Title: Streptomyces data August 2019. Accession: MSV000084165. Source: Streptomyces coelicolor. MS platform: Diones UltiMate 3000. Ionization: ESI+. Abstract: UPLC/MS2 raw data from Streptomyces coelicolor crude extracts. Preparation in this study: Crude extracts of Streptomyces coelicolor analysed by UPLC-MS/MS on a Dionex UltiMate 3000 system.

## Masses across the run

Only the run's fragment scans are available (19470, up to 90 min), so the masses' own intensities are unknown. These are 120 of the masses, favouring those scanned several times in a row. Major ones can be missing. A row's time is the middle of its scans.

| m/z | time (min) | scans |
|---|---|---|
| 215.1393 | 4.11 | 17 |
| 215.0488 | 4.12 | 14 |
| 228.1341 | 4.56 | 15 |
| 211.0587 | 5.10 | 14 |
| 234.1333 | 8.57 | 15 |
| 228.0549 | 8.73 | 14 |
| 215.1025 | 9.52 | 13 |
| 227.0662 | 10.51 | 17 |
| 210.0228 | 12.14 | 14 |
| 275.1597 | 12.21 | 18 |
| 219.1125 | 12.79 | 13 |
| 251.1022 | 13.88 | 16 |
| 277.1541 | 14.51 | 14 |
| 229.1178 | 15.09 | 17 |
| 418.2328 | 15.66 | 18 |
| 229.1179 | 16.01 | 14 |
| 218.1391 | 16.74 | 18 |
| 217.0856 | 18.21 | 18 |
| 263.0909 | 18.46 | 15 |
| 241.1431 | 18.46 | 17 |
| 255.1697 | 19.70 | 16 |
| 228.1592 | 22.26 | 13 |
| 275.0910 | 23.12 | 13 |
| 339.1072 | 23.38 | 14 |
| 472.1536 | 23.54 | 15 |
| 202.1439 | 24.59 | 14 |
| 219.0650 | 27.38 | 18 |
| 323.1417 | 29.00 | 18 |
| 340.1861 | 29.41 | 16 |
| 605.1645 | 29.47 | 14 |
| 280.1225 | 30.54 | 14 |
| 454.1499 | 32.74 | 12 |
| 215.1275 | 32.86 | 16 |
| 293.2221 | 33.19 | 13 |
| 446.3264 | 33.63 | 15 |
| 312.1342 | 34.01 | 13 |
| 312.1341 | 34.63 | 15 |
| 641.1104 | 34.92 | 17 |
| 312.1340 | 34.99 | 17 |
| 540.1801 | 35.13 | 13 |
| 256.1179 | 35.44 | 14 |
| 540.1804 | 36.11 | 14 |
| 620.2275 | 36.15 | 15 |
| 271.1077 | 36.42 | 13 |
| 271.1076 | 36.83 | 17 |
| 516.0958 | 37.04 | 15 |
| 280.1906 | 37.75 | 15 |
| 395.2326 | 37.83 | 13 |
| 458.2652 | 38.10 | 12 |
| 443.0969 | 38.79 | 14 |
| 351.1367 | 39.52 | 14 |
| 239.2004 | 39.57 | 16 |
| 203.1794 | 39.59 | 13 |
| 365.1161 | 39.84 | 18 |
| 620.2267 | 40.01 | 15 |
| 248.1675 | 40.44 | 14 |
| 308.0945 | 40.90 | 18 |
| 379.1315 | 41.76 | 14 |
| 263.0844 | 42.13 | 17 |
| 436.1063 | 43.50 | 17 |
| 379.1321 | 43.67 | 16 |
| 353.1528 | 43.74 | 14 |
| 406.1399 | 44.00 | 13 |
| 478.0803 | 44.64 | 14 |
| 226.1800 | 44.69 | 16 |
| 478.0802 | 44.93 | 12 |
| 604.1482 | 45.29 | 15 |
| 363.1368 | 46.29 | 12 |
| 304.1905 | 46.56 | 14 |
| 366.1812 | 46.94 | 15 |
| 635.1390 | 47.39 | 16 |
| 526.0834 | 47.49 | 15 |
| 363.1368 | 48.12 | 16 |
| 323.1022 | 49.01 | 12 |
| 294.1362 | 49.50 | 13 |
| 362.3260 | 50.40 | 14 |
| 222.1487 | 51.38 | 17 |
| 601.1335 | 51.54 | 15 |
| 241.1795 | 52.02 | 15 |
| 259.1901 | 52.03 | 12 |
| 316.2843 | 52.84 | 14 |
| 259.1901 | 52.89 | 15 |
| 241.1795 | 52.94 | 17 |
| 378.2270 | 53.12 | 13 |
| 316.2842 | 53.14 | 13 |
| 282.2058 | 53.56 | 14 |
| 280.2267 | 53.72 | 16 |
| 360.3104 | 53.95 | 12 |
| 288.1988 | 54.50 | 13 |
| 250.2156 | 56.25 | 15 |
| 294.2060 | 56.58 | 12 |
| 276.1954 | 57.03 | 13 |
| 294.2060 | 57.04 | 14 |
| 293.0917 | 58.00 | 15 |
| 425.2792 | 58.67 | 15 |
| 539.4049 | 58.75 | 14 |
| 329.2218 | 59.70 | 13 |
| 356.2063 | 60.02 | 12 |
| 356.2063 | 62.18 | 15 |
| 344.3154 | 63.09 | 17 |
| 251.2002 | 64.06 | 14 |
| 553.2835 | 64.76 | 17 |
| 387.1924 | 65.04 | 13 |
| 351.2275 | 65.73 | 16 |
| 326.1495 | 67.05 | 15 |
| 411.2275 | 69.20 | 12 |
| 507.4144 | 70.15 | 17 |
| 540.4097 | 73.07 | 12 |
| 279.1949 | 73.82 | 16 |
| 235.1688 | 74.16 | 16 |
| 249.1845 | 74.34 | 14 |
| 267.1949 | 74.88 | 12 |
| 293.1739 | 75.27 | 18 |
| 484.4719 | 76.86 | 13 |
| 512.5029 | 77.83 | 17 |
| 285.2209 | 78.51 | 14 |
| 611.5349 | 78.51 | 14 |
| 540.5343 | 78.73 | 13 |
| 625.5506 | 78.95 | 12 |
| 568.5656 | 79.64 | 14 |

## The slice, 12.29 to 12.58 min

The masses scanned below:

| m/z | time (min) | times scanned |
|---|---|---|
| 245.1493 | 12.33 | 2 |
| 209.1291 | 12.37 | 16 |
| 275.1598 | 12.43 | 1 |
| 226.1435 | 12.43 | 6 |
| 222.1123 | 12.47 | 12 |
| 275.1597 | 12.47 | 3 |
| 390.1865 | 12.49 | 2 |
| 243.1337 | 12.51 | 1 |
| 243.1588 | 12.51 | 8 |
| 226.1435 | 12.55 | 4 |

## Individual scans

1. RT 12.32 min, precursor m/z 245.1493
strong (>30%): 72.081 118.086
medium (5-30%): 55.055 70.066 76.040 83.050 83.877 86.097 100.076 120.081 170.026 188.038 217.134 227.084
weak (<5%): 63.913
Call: C11H21N2O4+; most likely C11H20N2O4 as [M+H]+. No structure assigned. Likely class: Carboxylic acids and derivatives.
Fragment ions: m/z 120.081 C8H10N+; m/z 118.086 C5H12NO2+; m/z 100.076 C5H10NO+; m/z 86.097 C5H12N+; m/z 83.050 C5H7O+; m/z 76.040 C2H6NO2+; m/z 72.081 C4H10N+; m/z 70.066 C4H8N+; m/z 55.055 C4H7+

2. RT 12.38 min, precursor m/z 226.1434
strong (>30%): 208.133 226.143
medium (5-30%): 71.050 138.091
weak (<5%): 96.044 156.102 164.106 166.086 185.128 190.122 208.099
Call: C12H20NO3+; most likely C12H19NO3 as [M+H]+. No structure assigned.
Fragment ions: m/z 226.143 C12H20NO3+ (precursor); m/z 208.133 C12H18NO2+ (H2O lost); m/z 166.086 C9H12NO2+ (C3H8O lost); m/z 156.102 C8H14NO2+ (C4H6O lost); m/z 138.091 C8H12NO+ (C4H8O2 lost); m/z 71.050 C4H7O+

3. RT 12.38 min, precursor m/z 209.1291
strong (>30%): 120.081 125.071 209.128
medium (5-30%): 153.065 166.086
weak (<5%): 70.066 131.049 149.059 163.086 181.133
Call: Ion formula C11H17N2O2+; adduct and structure open.
Fragment ions: m/z 209.128 C11H17N2O2+ (precursor); m/z 166.086 C9H12NO2+ (C2H5N lost); m/z 153.065 C7H9N2O2+ (C4H8 lost); m/z 125.071 C6H9N2O+ (C5H8O lost); m/z 120.081 C8H10N+ (C3H7NO2 lost)

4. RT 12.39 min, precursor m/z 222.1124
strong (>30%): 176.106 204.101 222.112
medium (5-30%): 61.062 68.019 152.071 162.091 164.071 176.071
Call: C12H16NO3+; most likely C12H15NO3 as [M+H]+. No structure assigned.
Fragment ions: m/z 222.112 C12H16NO3+ (precursor); m/z 204.101 C12H14NO2+ (H2O lost); m/z 176.106 C11H14NO+ (CH2O2 lost); m/z 176.071 C10H10NO2+ (C2H6O lost); m/z 164.071 C9H10NO2+ (C3H6O lost); m/z 162.091 C10H12NO+ (C2H4O2 lost); m/z 152.071 C8H10NO2+ (C4H6O lost)

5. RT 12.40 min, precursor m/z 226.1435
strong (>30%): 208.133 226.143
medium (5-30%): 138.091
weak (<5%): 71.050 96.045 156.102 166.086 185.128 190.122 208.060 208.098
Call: C12H20NO3+; most likely C12H19NO3 as [M+H]+. No structure assigned.
Fragment ions: m/z 226.143 C12H20NO3+ (precursor); m/z 208.133 C12H18NO2+ (H2O lost); m/z 166.086 C9H12NO2+ (C3H8O lost); m/z 138.091 C8H12NO+ (C4H8O2 lost); m/z 71.050 C4H7O+

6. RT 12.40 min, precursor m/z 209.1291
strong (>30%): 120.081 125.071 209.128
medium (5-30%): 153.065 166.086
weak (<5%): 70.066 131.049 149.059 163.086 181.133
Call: Ion formula C11H17N2O2+; adduct and structure open.
Fragment ions: m/z 209.128 C11H17N2O2+ (precursor); m/z 166.086 C9H12NO2+ (C2H5N lost); m/z 153.065 C7H9N2O2+ (C4H8 lost); m/z 125.071 C6H9N2O+ (C5H8O lost); m/z 120.081 C8H10N+ (C3H7NO2 lost)

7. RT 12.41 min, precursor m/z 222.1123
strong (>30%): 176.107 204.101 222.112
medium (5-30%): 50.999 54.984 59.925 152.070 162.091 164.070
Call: C12H16NO3+; most likely C12H15NO3 as [M+H]+. No structure assigned.
Fragment ions: m/z 222.112 C12H16NO3+ (precursor); m/z 204.101 C12H14NO2+ (H2O lost); m/z 176.107 C11H14NO+ (CH2O2 lost); m/z 164.070 C9H10NO2+ (C3H6O lost); m/z 162.091 C10H12NO+ (C2H4O2 lost); m/z 152.070 C8H10NO2+ (C4H6O lost)

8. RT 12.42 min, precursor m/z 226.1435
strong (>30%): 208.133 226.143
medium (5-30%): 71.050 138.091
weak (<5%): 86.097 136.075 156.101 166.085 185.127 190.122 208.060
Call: C12H20NO3+; most likely C12H19NO3 as [M+H]+. No structure assigned.
Fragment ions: m/z 226.143 C12H20NO3+ (precursor); m/z 208.133 C12H18NO2+ (H2O lost); m/z 190.122 C12H16NO+ (2 H2O lost); m/z 166.085 C9H12NO2+ (C3H8O lost); m/z 138.091 C8H12NO+ (C4H8O2 lost); m/z 71.050 C4H7O+

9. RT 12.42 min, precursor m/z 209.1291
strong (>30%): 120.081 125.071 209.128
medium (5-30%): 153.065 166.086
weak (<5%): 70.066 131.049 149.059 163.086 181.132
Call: Ion formula C11H17N2O2+; adduct and structure open.
Fragment ions: m/z 209.128 C11H17N2O2+ (precursor); m/z 181.132 C10H17N2O+ (CO lost); m/z 166.086 C9H12NO2+ (C2H5N lost); m/z 153.065 C7H9N2O2+ (C4H8 lost); m/z 125.071 C6H9N2O+ (C5H8O lost); m/z 120.081 C8H10N+ (C3H7NO2 lost); m/z 70.066 C4H8N+

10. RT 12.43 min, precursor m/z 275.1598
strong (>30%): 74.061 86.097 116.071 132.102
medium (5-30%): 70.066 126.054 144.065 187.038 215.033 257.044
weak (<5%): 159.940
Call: C12H23N2O5+; most likely C12H22N2O5 as [M+H]+. No structure assigned. Likely class: Carboxylic acids and derivatives.
Fragment ions: m/z 144.065 C6H10NO3+; m/z 132.102 C6H14NO2+; m/z 126.054 C6H8NO2+; m/z 116.071 C5H10NO2+; m/z 86.097 C5H12N+; m/z 74.061 C3H8NO+; m/z 70.066 C4H8N+

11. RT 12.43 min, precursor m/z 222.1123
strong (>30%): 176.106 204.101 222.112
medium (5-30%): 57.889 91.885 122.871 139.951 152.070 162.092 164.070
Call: C12H16NO3+; most likely C12H15NO3 as [M+H]+. No structure assigned.
Fragment ions: m/z 222.112 C12H16NO3+ (precursor); m/z 204.101 C12H14NO2+ (H2O lost); m/z 176.106 C11H14NO+ (CH2O2 lost); m/z 164.070 C9H10NO2+ (C3H6O lost); m/z 162.092 C10H12NO+ (C2H4O2 lost); m/z 152.070 C8H10NO2+ (C4H6O lost)

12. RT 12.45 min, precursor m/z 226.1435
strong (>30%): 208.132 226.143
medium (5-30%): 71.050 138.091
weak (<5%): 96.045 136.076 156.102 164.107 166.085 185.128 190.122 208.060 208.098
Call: C12H20NO3+; most likely C12H19NO3 as [M+H]+. No structure assigned.
Fragment ions: m/z 226.143 C12H20NO3+ (precursor); m/z 208.132 C12H18NO2+ (H2O lost); m/z 190.122 C12H16NO+ (2 H2O lost); m/z 166.085 C9H12NO2+ (C3H8O lost); m/z 138.091 C8H12NO+ (C4H8O2 lost); m/z 96.045 C5H6NO+; m/z 71.050 C4H7O+

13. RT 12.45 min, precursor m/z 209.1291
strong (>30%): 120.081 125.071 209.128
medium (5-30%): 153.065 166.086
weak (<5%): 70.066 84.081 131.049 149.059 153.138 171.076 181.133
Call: Ion formula C11H17N2O2+; adduct and structure open.
Fragment ions: m/z 209.128 C11H17N2O2+ (precursor); m/z 181.133 C10H17N2O+ (CO lost); m/z 166.086 C9H12NO2+ (C2H5N lost); m/z 153.065 C7H9N2O2+ (C4H8 lost); m/z 125.071 C6H9N2O+ (C5H8O lost); m/z 120.081 C8H10N+ (C3H7NO2 lost); m/z 70.066 C4H8N+

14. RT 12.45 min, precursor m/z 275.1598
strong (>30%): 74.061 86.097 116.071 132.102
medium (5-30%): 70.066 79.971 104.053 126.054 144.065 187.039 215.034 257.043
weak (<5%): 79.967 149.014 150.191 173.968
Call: C12H23N2O5+; most likely C12H22N2O5 as [M+H]+. No structure assigned.
Fragment ions: m/z 144.065 C6H10NO3+; m/z 132.102 C6H14NO2+; m/z 126.054 C6H8NO2+; m/z 116.071 C5H10NO2+; m/z 86.097 C5H12N+; m/z 74.061 C3H8NO+; m/z 70.066 C4H8N+

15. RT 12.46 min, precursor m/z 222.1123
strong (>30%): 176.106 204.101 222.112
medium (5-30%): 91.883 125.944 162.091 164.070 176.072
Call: C12H16NO3+; most likely C12H15NO3 as [M+H]+. No structure assigned.
Fragment ions: m/z 222.112 C12H16NO3+ (precursor); m/z 204.101 C12H14NO2+ (H2O lost); m/z 176.106 C11H14NO+ (CH2O2 lost); m/z 164.070 C9H10NO2+ (C3H6O lost); m/z 162.091 C10H12NO+ (C2H4O2 lost)

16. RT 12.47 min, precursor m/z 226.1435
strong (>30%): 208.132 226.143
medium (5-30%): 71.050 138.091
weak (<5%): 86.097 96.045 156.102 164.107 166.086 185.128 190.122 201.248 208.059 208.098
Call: C12H20NO3+; most likely C12H19NO3 as [M+H]+. No structure assigned.
Fragment ions: m/z 226.143 C12H20NO3+ (precursor); m/z 208.132 C12H18NO2+ (H2O lost); m/z 190.122 C12H16NO+ (2 H2O lost); m/z 166.086 C9H12NO2+ (C3H8O lost); m/z 156.102 C8H14NO2+ (C4H6O lost); m/z 138.091 C8H12NO+ (C4H8O2 lost); m/z 71.050 C4H7O+

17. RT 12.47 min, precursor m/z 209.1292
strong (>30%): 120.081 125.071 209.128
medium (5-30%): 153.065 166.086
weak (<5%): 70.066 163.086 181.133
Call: Ion formula C11H17N2O2+; adduct and structure open.
Fragment ions: m/z 209.128 C11H17N2O2+ (precursor); m/z 166.086 C9H12NO2+ (C2H5N lost); m/z 153.065 C7H9N2O2+ (C4H8 lost); m/z 125.071 C6H9N2O+ (C5H8O lost); m/z 120.081 C8H10N+ (C3H7NO2 lost); m/z 70.066 C4H8N+

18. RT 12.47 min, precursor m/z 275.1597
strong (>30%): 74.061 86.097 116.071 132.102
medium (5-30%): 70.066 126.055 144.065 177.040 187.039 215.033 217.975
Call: C12H23N2O5+; most likely C12H22N2O5 as [M+H]+. No structure assigned. Likely class: Carboxylic acids and derivatives.
Fragment ions: m/z 144.065 C6H10NO3+; m/z 132.102 C6H14NO2+; m/z 126.055 C6H8NO2+; m/z 116.071 C5H10NO2+; m/z 86.097 C5H12N+; m/z 74.061 C3H8NO+; m/z 70.066 C4H8N+

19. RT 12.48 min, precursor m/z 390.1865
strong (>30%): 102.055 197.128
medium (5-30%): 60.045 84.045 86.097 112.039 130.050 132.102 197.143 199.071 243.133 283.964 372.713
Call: C16H28N3O8+; most likely C16H27N3O8 as [M+H]+. No structure assigned.
Fragment ions: m/z 243.133 C11H19N2O4+; m/z 199.071 C8H11N2O4+; m/z 197.128 C10H17N2O2+; m/z 132.102 C6H14NO2+; m/z 130.050 C5H8NO3+; m/z 112.039 C5H6NO2+; m/z 102.055 C4H8NO2+; m/z 86.097 C5H12N+; m/z 84.045 C4H6NO+

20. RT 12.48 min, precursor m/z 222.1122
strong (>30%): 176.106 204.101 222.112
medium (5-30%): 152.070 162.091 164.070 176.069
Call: C12H16NO3+; most likely C12H15NO3 as [M+H]+. No structure assigned.
Fragment ions: m/z 222.112 C12H16NO3+ (precursor); m/z 204.101 C12H14NO2+ (H2O lost); m/z 176.106 C11H14NO+ (CH2O2 lost); m/z 164.070 C9H10NO2+ (C3H6O lost); m/z 162.091 C10H12NO+ (C2H4O2 lost); m/z 152.070 C8H10NO2+ (C4H6O lost)

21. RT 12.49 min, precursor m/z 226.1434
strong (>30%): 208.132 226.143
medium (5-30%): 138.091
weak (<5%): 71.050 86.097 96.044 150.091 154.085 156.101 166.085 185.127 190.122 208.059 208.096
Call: C12H20NO3+; most likely C12H19NO3 as [M+H]+. No structure assigned.
Fragment ions: m/z 226.143 C12H20NO3+ (precursor); m/z 208.132 C12H18NO2+ (H2O lost); m/z 166.085 C9H12NO2+ (C3H8O lost); m/z 138.091 C8H12NO+ (C4H8O2 lost); m/z 71.050 C4H7O+

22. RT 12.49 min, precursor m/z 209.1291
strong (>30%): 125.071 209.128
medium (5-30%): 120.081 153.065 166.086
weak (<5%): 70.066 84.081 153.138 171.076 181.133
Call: Ion formula C11H17N2O2+; adduct and structure open.
Fragment ions: m/z 209.128 C11H17N2O2+ (precursor); m/z 181.133 C10H17N2O+ (CO lost); m/z 166.086 C9H12NO2+ (C2H5N lost); m/z 153.065 C7H9N2O2+ (C4H8 lost); m/z 125.071 C6H9N2O+ (C5H8O lost); m/z 120.081 C8H10N+ (C3H7NO2 lost); m/z 70.066 C4H8N+

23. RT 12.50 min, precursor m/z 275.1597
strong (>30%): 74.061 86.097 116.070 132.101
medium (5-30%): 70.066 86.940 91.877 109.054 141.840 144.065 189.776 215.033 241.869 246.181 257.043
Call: C12H23N2O5+; most likely C12H22N2O5 as [M+H]+. No structure assigned. Likely class: Carboxylic acids and derivatives.
Fragment ions: m/z 144.065 C6H10NO3+; m/z 132.101 C6H14NO2+; m/z 116.070 C5H10NO2+; m/z 86.097 C5H12N+; m/z 74.061 C3H8NO+

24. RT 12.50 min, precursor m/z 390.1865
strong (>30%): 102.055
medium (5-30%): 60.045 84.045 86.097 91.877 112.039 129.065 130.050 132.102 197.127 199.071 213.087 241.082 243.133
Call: C16H28N3O8+; most likely C16H27N3O8 as [M+H]+. No structure assigned.
Fragment ions: m/z 243.133 C11H19N2O4+; m/z 241.082 C10H13N2O5+; m/z 213.087 C9H13N2O4+; m/z 199.071 C8H11N2O4+; m/z 197.127 C10H17N2O2+; m/z 132.102 C6H14NO2+; m/z 130.050 C5H8NO3+; m/z 129.065 C5H9N2O2+; m/z 112.039 C5H6NO2+; m/z 102.055 C4H8NO2+; m/z 86.097 C5H12N+; m/z 84.045 C4H6NO+; m/z 60.045 C2H6NO+

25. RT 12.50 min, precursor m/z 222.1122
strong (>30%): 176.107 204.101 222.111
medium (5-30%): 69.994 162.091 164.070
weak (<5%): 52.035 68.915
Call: C12H16NO3+; most likely C12H15NO3 as [M+H]+. No structure assigned.
Fragment ions: m/z 222.111 C12H16NO3+ (precursor); m/z 204.101 C12H14NO2+ (H2O lost); m/z 176.107 C11H14NO+ (CH2O2 lost); m/z 164.070 C9H10NO2+ (C3H6O lost); m/z 162.091 C10H12NO+ (C2H4O2 lost)

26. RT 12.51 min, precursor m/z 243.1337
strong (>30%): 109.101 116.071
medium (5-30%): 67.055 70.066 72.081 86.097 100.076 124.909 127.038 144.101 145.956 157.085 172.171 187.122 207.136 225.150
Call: C11H19N2O4+; most likely C11H18N2O4 as [M+H]+. No structure assigned. Likely class: Carboxylic acids and derivatives.
Fragment ions: m/z 157.085 C8H13O3+ (C3H6N2O lost); m/z 144.101 C7H14NO2+ (C4H5NO2 lost); m/z 127.038 C6H7O3+; m/z 116.071 C5H10NO2+; m/z 109.101 C8H13+; m/z 100.076 C5H10NO+; m/z 86.097 C5H12N+; m/z 72.081 C4H10N+; m/z 70.066 C4H8N+; m/z 67.055 C5H7+
Ranked candidates for C11H18N2O4 [M+H]+: CC(C)C(NC=O)C(=O)N1CCCC1C(=O)O: 0.12; CC(C)C(=O)NCC(=O)N1CCCC1C(=O)O (in silico): 0.05; not listed: 0.83

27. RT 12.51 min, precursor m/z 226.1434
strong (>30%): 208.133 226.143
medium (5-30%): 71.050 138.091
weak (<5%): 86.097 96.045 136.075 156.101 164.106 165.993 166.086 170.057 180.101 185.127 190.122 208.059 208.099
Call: C12H20NO3+; most likely C12H19NO3 as [M+H]+. No structure assigned.
Fragment ions: m/z 226.143 C12H20NO3+ (precursor); m/z 208.133 C12H18NO2+ (H2O lost); m/z 190.122 C12H16NO+ (2 H2O lost); m/z 166.086 C9H12NO2+ (C3H8O lost); m/z 138.091 C8H12NO+ (C4H8O2 lost); m/z 71.050 C4H7O+

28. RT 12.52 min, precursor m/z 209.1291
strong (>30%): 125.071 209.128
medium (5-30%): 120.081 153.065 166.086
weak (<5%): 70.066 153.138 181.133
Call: Ion formula C11H17N2O2+; adduct and structure open.
Fragment ions: m/z 209.128 C11H17N2O2+ (precursor); m/z 181.133 C10H17N2O+ (CO lost); m/z 166.086 C9H12NO2+ (C2H5N lost); m/z 153.065 C7H9N2O2+ (C4H8 lost); m/z 125.071 C6H9N2O+ (C5H8O lost); m/z 120.081 C8H10N+ (C3H7NO2 lost); m/z 70.066 C4H8N+

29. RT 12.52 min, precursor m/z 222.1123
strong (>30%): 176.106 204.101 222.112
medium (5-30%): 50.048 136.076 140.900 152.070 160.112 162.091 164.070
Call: C12H16NO3+; most likely C12H15NO3 as [M+H]+. No structure assigned.
Fragment ions: m/z 222.112 C12H16NO3+ (precursor); m/z 204.101 C12H14NO2+ (H2O lost); m/z 176.106 C11H14NO+ (CH2O2 lost); m/z 164.070 C9H10NO2+ (C3H6O lost); m/z 162.091 C10H12NO+ (C2H4O2 lost); m/z 160.112 C11H14N+ (CH2O3 lost); m/z 152.070 C8H10NO2+ (C4H6O lost); m/z 136.076 C8H10NO+ (C4H6O2 lost)

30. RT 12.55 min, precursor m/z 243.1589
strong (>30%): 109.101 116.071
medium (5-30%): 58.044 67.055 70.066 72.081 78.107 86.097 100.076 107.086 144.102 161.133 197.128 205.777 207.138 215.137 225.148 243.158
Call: Mass differences fit 2 H2O to 207.138. Low-mass fragments fit 109.101 C8H13+, 107.086 C8H11+, 86.097 C5H12N+, 72.081 C4H10N+, 70.066 C4H8N+, 67.055 C5H7+. Often a marker: 70.066 (proline immonium); isomers are possible.

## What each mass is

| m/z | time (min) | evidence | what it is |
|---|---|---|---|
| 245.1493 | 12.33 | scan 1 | probably C11H20N2O4 [M+H]+ |
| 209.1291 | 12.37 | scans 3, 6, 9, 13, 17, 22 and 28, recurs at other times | C11H17N2O2+ (perhaps background, or a peak's tail) |
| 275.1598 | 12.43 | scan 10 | probably C12H22N2O5 [M+H]+ |
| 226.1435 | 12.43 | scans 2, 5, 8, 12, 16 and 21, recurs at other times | probably C12H19NO3 [M+H]+ (perhaps background, or a peak's tail) |
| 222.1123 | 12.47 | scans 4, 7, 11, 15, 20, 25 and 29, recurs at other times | probably C12H15NO3 [M+H]+ (perhaps background, or a peak's tail) |
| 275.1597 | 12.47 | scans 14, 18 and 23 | probably C12H22N2O5 [M+H]+ |
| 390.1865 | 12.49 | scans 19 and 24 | probably C16H27N3O8 [M+H]+ |
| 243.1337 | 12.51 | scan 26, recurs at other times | probably C11H18N2O4 [M+H]+ (perhaps background, or a peak's tail) |
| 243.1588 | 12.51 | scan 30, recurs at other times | no label (perhaps background, or a peak's tail) |
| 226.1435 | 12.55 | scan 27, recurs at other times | probably C12H19NO3 [M+H]+ (perhaps background, or a peak's tail) |